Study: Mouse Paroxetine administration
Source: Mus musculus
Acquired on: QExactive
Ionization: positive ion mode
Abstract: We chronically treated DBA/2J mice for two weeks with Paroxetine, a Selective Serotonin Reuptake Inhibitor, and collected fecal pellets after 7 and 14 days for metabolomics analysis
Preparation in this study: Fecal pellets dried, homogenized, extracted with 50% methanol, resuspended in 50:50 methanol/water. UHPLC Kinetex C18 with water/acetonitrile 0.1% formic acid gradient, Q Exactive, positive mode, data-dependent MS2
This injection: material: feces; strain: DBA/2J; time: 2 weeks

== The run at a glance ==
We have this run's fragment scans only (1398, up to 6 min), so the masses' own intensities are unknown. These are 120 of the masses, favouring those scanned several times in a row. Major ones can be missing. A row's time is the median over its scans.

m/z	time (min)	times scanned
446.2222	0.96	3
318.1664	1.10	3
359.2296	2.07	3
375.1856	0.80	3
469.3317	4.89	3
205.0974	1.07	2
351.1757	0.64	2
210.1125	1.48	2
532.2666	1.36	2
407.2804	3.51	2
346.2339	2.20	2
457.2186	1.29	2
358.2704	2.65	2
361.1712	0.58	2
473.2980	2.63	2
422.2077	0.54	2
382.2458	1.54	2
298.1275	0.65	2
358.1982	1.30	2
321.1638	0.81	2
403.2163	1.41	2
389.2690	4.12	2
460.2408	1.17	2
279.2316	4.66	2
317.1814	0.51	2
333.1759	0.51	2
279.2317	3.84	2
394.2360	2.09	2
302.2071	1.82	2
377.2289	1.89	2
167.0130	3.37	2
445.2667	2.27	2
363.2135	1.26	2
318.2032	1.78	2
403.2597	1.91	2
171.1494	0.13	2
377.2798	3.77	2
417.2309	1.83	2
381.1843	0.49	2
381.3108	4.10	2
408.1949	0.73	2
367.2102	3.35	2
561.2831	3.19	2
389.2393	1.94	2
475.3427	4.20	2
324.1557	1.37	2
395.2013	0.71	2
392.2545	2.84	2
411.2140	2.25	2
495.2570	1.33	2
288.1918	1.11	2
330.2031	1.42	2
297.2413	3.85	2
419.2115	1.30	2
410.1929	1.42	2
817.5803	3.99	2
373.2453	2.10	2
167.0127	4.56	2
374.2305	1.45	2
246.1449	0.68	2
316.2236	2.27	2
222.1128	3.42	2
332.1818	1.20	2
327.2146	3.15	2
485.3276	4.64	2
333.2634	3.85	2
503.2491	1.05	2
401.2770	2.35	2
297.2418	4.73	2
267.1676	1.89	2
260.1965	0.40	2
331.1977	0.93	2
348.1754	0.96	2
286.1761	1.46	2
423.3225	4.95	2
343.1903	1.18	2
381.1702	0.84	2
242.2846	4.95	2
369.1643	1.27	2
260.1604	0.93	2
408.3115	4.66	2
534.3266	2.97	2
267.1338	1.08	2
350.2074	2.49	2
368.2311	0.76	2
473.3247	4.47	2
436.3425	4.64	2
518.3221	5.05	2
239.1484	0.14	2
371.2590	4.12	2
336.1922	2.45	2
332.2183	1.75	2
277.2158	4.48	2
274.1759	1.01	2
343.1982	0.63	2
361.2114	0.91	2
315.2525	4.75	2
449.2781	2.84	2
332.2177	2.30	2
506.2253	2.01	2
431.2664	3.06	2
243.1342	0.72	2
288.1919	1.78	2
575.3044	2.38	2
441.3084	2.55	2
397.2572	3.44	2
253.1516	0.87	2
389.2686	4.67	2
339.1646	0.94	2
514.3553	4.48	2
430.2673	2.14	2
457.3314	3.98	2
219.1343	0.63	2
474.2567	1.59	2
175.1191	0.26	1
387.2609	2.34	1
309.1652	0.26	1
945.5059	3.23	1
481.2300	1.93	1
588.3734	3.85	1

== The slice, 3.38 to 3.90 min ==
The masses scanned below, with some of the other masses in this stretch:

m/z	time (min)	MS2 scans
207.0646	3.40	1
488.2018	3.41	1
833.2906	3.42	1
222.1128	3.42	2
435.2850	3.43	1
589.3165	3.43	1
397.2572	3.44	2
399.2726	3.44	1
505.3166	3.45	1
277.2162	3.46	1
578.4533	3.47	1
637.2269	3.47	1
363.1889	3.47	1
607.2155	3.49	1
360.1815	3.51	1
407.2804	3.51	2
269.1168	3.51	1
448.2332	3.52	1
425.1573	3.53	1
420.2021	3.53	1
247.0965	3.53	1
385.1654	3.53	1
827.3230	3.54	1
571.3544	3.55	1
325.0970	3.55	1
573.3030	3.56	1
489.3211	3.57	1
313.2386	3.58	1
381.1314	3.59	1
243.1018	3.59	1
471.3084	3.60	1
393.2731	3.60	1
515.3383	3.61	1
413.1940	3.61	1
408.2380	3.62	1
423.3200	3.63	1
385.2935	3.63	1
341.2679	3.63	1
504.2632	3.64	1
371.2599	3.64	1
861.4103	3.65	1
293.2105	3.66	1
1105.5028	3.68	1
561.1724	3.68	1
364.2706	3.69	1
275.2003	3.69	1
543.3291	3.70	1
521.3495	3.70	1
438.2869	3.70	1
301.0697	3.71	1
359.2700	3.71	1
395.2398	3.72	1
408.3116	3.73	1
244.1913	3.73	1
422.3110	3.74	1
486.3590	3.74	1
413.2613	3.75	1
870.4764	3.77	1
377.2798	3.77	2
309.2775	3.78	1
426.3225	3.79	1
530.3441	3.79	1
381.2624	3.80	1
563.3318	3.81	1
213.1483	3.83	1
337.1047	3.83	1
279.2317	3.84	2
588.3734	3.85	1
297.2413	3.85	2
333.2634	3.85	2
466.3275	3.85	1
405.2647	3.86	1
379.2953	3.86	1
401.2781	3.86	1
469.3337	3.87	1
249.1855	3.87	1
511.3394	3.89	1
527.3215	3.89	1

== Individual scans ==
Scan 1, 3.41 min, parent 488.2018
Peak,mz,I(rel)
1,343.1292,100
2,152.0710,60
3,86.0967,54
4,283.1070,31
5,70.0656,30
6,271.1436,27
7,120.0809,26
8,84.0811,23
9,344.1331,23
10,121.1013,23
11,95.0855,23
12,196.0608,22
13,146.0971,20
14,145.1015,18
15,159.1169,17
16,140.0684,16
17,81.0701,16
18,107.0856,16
By mass alone: 121.1013 C9H13+, 95.0855 C7H11+, 86.0967 C5H12N+, 84.0811 C5H10N+, 70.0656 C4H8N+.

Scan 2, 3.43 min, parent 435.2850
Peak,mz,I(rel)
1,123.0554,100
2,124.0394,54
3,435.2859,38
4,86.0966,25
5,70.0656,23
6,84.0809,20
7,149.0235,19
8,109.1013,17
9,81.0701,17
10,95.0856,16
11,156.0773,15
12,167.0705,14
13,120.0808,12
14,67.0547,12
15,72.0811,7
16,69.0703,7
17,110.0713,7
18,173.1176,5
Composition C24H39N2O5+; not identified further. This ion alone may not settle the call.

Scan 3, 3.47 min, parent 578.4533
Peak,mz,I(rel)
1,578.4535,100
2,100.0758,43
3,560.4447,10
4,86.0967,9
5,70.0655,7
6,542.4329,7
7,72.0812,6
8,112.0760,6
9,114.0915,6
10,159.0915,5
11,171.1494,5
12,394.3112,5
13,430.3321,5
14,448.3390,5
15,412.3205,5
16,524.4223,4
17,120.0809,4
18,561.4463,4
Likely formula C33H59N3O5 ([M+H]+, ion C33H60N3O5+). Class: Steroids and steroid derivatives.
Chance of each structure for C33H59N3O5 [M+H]+: CC(=O)NCCCCNCCCNC(=O)CCC(C)C1CCC2C3C(O)C(O)C4CC(O)CCC4(C)C3CCC12C, p=0.12; N-acetyl-spermidine-CA, CC(=O)NCCCCNCCCNC(=O)CCC(C)C1CCC2C3C(O)CC4CC(O)CCC4(C)C3CC(O)C12C, p=0.09; CC(=O)NCCCNCCCCNC(=O)CCC(C)C1CCC2C3C(O)CC4CC(O)CCC4(C)C3CC(O)C12C (in silico), p=0.03; not listed, p=0.76

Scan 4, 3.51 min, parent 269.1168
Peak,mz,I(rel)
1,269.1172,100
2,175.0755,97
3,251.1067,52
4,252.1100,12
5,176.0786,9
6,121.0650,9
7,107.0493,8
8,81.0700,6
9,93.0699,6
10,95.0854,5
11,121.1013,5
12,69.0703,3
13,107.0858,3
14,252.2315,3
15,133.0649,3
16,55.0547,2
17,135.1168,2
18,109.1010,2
Composition C17H17O3+; not identified further.

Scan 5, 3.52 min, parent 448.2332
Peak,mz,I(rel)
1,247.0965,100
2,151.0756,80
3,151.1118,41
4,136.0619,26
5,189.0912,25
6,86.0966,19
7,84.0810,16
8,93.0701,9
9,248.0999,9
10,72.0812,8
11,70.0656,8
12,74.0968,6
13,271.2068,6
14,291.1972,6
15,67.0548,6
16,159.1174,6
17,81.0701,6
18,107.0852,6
By mass alone: 93.0701 C7H9+, 86.0966 C5H12N+, 84.0810 C5H10N+, 72.0812 C4H10N+, 70.0656 C4H8N+.

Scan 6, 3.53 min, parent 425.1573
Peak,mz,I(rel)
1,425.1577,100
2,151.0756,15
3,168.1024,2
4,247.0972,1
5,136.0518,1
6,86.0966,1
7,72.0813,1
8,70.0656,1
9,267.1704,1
Likely formula C22H26O7 ([M+Na]+, ion C22H26NaO7+). This ion alone may not settle the call.

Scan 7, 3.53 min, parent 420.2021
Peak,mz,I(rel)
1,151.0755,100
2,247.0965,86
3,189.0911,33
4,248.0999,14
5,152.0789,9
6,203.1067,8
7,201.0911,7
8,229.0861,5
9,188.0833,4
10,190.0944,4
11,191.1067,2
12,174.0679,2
Comes out with scan 6, and the two masses fit one molecule, C22H26O7, as [M+Na]+ there and [M+NH4]+ here. The ion is then C22H30NO7+.
Chance of each structure for C22H26O7 [M+NH4]+: Tupichilignan A, COc1ccc(CC2C(=O)OCC2C(O)c2ccc(OC)c(OC)c2)cc1OC, p=0.16; Methyltrachelogenin, COc1ccc(CC2COC(=O)C2(O)Cc2ccc(OC)c(OC)c2)cc1OC, p=0.08; not listed, p=0.76

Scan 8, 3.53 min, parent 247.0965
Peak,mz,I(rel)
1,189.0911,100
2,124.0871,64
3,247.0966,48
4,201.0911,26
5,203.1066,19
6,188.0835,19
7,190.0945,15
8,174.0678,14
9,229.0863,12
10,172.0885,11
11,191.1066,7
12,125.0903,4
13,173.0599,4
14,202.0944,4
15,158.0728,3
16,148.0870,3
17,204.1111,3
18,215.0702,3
Composition C14H15O4+; not identified further.

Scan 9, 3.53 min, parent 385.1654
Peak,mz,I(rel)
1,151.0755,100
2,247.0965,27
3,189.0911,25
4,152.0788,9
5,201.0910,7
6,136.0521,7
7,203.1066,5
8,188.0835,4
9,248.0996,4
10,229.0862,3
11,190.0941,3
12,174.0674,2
Unknown.

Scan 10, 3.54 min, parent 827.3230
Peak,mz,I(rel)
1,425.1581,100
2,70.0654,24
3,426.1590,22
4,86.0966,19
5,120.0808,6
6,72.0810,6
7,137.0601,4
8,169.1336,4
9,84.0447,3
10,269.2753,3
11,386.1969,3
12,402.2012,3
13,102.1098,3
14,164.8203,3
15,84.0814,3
Comes out with scan 6, and together they fit one molecule, C22H26O7, as [M+Na]+ there and [2M+Na]+ here. Going by this scan only: By mass alone: 86.0966 C5H12N+, 72.0810 C4H10N+, 70.0654 C4H8N+.

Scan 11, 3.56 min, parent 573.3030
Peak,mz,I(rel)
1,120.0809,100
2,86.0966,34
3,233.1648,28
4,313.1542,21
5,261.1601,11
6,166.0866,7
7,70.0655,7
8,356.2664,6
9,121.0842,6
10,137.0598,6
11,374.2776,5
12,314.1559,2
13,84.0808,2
Likely formula C33H40N4O5 ([M+H]+, ion C33H41N4O5+). Class: Polypeptides.
Chance of each structure for C33H40N4O5 [M+H]+: CCC(C)C(NC(=O)C(N)Cc1ccccc1)C(=O)NC(Cc1ccccc1)C(=O)NC(Cc1ccccc1)C(=O)O (in silico), p=0.06; CC(C)CC(N)C(=O)NC(Cc1ccccc1)C(=O)NC(Cc1ccccc1)C(=O)NC(Cc1ccccc1)C(=O)O (in silico), p=0.05; not listed, p=0.89

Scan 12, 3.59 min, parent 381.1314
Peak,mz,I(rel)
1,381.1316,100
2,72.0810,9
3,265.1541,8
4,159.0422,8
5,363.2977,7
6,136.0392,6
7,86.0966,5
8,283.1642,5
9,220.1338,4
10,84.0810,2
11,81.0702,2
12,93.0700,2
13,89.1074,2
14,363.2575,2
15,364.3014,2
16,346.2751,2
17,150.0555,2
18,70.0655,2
By mass alone: 93.0700 C7H9+, 86.0966 C5H12N+, 84.0810 C5H10N+, 81.0702 C6H9+, 72.0810 C4H10N+.

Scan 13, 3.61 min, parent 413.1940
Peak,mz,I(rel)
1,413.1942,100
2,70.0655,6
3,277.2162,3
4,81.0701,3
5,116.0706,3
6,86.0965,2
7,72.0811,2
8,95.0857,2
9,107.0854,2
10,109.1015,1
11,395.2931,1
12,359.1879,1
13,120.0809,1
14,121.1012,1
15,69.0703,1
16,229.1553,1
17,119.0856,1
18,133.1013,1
By mass alone: 116.0706 C5H10NO2+, 86.0965 C5H12N+, 81.0701 C6H9+, 72.0811 C4H10N+, 70.0655 C4H8N+.

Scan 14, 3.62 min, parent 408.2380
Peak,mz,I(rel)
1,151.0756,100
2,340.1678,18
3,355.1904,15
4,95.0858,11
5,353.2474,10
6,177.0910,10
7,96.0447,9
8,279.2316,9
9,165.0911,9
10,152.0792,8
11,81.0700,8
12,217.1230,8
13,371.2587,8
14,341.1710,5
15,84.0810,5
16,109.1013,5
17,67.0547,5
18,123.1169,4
Likely formula C22H30O6 ([M+NH4]+, ion C22H34NO6+). Class: Dibenzylbutane lignans.
Chance of each structure for C22H30O6 [M+NH4]+: 2,3-bis[(3,4-dimethoxyphenyl)methyl]butane-1,4-diol, COc1ccc(CC(CO)C(CO)Cc2ccc(OC)c(OC)c2)cc1OC, p=0.52; not listed, p=0.48

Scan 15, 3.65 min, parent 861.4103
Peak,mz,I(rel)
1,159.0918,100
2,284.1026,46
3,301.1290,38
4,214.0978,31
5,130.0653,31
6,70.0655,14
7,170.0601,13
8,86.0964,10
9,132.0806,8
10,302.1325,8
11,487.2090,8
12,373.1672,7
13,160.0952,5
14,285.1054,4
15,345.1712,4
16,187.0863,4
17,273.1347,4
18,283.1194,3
By mass alone: 159.0918 C10H11N2+, 132.0806 C9H10N+, 130.0653 C9H8N+, 86.0964 C5H12N+, 70.0655 C4H8N+.

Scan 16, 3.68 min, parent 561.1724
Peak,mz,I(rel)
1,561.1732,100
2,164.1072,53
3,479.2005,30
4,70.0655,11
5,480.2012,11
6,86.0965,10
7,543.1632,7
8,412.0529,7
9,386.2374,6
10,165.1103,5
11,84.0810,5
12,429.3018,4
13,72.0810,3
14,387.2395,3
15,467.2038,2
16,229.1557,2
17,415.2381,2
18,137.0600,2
Composition C27H33N2O7S2+; not identified further. Class: Benzene and substituted derivatives.
Chance of each structure for C27H33N2O7S2 [M]+: patent blue V, CCN(CC)c1ccc(C(=C2C=CC(=[N+](CC)CC)C=C2)c2cc(O)c(S(=O)(=O)O)cc2S(=O)(=O)O)cc1, p=0.23; not listed, p=0.77

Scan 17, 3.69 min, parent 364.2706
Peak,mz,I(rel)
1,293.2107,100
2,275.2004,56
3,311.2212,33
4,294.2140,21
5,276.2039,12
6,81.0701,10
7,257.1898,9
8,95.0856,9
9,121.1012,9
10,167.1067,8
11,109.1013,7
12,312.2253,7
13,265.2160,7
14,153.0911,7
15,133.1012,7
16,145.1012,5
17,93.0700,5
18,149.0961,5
Likely formula C18H34O6 ([M+NH4]+, ion C18H38NO6+). Class: Fatty Acyls.
Chance of each structure for C18H34O6 [M+NH4]+: Phloionic acid, O=C(O)CCCCCCCC(O)C(O)CCCCCCCC(=O)O, p=0.46; not listed, p=0.54

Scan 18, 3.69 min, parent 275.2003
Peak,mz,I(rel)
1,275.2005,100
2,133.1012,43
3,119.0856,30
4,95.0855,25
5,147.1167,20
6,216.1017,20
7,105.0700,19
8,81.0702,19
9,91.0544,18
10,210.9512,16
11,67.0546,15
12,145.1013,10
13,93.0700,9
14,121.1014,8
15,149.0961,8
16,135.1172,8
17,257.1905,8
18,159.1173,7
Precursor ion composition C18H27O2+; no structure assigned.

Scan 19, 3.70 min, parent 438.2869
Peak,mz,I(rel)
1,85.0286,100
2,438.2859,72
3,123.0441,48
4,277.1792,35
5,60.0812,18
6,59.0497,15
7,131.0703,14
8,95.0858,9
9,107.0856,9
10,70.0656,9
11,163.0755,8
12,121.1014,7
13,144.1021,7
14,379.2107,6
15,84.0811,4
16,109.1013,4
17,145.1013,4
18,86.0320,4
[M+H]+ of CAR 17:4;O2, C24H39NO6 (rule-based lipid annotation).

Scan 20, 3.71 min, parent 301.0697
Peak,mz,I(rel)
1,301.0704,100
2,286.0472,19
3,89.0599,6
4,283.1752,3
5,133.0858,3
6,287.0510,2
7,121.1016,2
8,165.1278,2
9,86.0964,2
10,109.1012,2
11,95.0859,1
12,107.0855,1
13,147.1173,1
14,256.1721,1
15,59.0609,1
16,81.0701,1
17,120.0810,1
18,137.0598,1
By mass alone: 107.0855 C8H11+, 95.0859 C7H11+, 89.0599 C4H9O2+, 86.0964 C5H12N+, 59.0609 C2H7N2+. Formula candidates: C10H14N4O5P+ 0.17.

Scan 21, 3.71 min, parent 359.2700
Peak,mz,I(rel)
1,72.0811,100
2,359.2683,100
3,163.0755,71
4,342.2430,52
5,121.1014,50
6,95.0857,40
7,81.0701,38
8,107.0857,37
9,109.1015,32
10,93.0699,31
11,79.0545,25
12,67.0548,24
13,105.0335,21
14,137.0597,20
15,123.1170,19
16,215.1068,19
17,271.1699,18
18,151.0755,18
Tentative composition C22H35N2O2+.

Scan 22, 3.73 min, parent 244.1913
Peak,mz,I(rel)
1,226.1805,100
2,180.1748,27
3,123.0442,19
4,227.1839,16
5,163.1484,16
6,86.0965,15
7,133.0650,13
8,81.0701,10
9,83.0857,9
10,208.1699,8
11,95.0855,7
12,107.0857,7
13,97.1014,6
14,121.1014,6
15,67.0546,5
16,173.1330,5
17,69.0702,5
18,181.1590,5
Likely formula C13H25NO3 ([M+H]+, ion C13H26NO3+).
Chance of each structure for C13H25NO3 [M+H]+: 13-amino-13-oxotridecanoic acid, NC(=O)CCCCCCCCCCCC(=O)O (in silico), p=0.14; N-Undecanoylglycine, CCCCCCCCCCC(=O)NCC(=O)O, p=0.10; 13-amino-8-oxotridecanoic acid, NCCCCCC(=O)CCCCCCC(=O)O, p=0.03; not listed, p=0.73

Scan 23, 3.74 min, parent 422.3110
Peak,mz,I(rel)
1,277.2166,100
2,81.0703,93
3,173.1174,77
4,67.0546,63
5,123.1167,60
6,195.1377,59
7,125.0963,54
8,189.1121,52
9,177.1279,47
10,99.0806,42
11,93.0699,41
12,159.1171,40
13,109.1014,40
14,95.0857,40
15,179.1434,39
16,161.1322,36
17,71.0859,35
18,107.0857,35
Composition C21H44NO7+; not identified further. Class: Fatty Acyls.

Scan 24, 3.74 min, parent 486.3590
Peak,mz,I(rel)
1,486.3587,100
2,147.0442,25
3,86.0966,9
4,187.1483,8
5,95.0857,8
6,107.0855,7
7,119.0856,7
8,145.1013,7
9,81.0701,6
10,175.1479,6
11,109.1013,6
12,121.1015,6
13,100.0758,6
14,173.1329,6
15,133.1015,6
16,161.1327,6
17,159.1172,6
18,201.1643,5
Composition C30H48NO4+; not identified further.

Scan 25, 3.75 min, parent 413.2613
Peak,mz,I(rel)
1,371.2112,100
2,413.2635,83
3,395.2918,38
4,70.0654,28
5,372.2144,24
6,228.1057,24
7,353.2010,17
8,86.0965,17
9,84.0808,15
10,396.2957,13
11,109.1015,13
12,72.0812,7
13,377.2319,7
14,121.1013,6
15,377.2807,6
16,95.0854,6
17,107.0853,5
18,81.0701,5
By mass alone: 109.1015 C8H13+, 86.0965 C5H12N+, 84.0808 C5H10N+, 72.0812 C4H10N+, 70.0654 C4H8N+.

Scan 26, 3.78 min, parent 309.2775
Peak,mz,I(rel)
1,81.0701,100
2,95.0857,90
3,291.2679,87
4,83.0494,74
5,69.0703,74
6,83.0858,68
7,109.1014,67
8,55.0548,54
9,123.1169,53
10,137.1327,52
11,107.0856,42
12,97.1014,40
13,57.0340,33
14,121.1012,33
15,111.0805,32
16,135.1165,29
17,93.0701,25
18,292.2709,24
Composition C20H37O2+; not identified further.

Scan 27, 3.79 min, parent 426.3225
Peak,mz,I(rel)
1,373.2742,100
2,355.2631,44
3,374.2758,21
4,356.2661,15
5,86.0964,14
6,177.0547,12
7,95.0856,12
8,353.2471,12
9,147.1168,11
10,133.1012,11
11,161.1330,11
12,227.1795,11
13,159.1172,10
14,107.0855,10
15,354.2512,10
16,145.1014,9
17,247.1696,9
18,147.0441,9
Composition C24H44NO5+; not identified further. Class: Steroids and steroid derivatives.

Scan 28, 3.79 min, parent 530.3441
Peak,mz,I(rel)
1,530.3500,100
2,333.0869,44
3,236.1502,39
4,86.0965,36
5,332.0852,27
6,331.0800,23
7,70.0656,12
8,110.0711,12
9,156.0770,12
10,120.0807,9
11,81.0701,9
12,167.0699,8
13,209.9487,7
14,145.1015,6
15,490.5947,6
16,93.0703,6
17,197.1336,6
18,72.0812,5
Tentative composition C31H48NO6+. This ion alone may not settle the call.

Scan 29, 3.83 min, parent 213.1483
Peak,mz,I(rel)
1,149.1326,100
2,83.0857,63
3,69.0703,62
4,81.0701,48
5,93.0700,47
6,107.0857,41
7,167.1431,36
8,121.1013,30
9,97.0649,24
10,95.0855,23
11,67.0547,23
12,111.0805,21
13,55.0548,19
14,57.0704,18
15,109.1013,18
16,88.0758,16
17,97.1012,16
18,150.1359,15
Composition C12H21O3+; not identified further.

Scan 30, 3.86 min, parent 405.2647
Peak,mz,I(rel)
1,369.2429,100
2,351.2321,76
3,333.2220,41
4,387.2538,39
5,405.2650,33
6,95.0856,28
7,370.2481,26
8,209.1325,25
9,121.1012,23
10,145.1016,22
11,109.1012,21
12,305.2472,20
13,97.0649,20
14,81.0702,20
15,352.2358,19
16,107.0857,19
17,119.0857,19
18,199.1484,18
Likely formula C24H36O5 ([M+H]+, ion C24H37O5+). Class: Steroids and steroid derivatives.
Chance of each structure for C24H36O5 [M+H]+: 6,7-diketolithocholic acid, CC(CCC(=O)O)C1CCC2C3C(=O)C(=O)C4CC(O)CCC4(C)C3CCC12C, p=0.05; 3alpha,12alpha-Dihydroxy-6-oxo-5beta-chol-7-en-24-oic Acid, CC(CCC(=O)O)C1CCC2C3=CC(=O)C4CC(O)CCC4(C)C3CC(O)C21C, p=0.04; 2beta,3beta-Dihydroxy-6-oxo-5alpha-chol-7-en-24-oic acid, CC(CCC(=O)O)C1CCC2C3=CC(=O)C4CC(O)C(O)CC4(C)C3CCC21C, p=0.03; not listed, p=0.88

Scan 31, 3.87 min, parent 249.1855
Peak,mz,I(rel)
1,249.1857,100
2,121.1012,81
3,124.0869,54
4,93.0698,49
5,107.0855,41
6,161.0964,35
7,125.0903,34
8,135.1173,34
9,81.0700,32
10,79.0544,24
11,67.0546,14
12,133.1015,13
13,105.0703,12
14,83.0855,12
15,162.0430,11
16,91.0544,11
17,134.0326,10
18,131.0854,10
Composition C16H25O2+; not identified further.

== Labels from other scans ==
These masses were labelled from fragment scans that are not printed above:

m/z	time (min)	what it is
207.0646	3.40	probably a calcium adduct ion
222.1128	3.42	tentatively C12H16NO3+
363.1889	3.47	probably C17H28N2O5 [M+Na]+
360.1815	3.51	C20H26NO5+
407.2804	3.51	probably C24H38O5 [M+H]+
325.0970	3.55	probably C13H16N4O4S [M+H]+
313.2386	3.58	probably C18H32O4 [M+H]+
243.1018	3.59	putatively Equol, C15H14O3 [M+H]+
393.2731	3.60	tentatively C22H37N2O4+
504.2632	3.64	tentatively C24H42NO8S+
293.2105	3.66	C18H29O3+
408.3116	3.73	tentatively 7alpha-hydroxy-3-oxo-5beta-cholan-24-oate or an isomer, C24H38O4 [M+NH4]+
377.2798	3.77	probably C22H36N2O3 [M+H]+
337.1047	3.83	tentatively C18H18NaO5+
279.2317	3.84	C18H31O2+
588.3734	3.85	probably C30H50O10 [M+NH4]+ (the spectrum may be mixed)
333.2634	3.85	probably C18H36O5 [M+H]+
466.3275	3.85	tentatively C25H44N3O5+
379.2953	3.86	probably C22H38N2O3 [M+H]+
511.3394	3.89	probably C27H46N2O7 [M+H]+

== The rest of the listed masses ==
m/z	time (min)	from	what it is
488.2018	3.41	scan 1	unknown
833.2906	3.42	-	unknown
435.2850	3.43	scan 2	probably C24H39N2O5+
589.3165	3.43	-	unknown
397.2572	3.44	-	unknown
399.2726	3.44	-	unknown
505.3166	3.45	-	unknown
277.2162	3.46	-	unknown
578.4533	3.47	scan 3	probably C33H59N3O5 [M+H]+
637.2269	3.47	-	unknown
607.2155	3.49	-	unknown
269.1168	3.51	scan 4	C17H17O3+
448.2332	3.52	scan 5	unknown
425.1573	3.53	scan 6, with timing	probably [M+Na]+ of the molecule that gives 420.2021 (C22H26O7)
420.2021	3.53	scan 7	probably C22H26O7 [M+NH4]+
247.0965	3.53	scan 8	C14H15O4+
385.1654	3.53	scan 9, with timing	probably [M+H-H2O]+ of the molecule that gives 420.2021 (C22H26O7)
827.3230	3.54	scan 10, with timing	probably [2M+Na]+ of the molecule that gives 420.2021 (C22H26O7)
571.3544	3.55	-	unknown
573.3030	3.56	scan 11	probably C33H40N4O5 [M+H]+
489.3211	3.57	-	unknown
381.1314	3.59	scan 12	unknown
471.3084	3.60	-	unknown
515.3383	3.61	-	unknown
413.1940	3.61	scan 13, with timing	probably [M+Na]+ of the molecule that gives 408.2380 (C22H30O6)
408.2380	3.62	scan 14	probably C22H30O6 [M+NH4]+
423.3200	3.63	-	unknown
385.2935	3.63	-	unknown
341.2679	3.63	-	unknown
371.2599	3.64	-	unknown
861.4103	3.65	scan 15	unknown
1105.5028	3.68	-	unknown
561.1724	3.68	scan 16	C27H33N2O7S2+
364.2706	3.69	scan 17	probably C18H34O6 [M+NH4]+
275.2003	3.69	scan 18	C18H27O2+
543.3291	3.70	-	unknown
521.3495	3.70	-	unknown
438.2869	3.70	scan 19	CAR 17:4;O2, C24H39NO6 [M+H]+
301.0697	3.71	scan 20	unknown
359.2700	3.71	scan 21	tentatively C22H35N2O2+
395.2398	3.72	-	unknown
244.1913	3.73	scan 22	probably C13H25NO3 [M+H]+
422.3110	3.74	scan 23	C21H44NO7+
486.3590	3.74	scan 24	C30H48NO4+
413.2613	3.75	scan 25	unknown
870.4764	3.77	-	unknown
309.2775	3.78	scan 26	C20H37O2+
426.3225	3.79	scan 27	C24H44NO5+
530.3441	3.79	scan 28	tentatively C31H48NO6+
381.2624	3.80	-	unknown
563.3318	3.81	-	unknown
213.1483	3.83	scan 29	C12H21O3+
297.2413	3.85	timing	probably [M+H-2H2O]+ of the molecule that gives 333.2634 (C18H36O5)
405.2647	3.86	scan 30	probably C24H36O5 [M+H]+
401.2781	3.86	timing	probably [M+Na]+ of the molecule that gives 379.2953 (C22H38N2O3)
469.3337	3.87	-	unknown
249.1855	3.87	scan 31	C16H25O2+
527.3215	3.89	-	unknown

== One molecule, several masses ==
- At 3.53 min, 4 masses probably come from one molecule, C22H26O7: 420.2021 [M+NH4]+, 425.1573 [M+Na]+, 385.1654 [M+H-H2O]+ and 827.3230 [2M+Na]+.
- At 3.62 min, 2 masses probably come from one molecule, C22H30O6: 408.2380 [M+NH4]+ and 413.1940 [M+Na]+.
- At 3.85 min, 2 masses probably come from one molecule, C18H36O5: 333.2634 [M+H]+ and 297.2413 [M+H-2H2O]+.
- At 3.86 min, 2 masses probably come from one molecule, C22H38N2O3: 379.2953 [M+H]+ and 401.2781 [M+Na]+.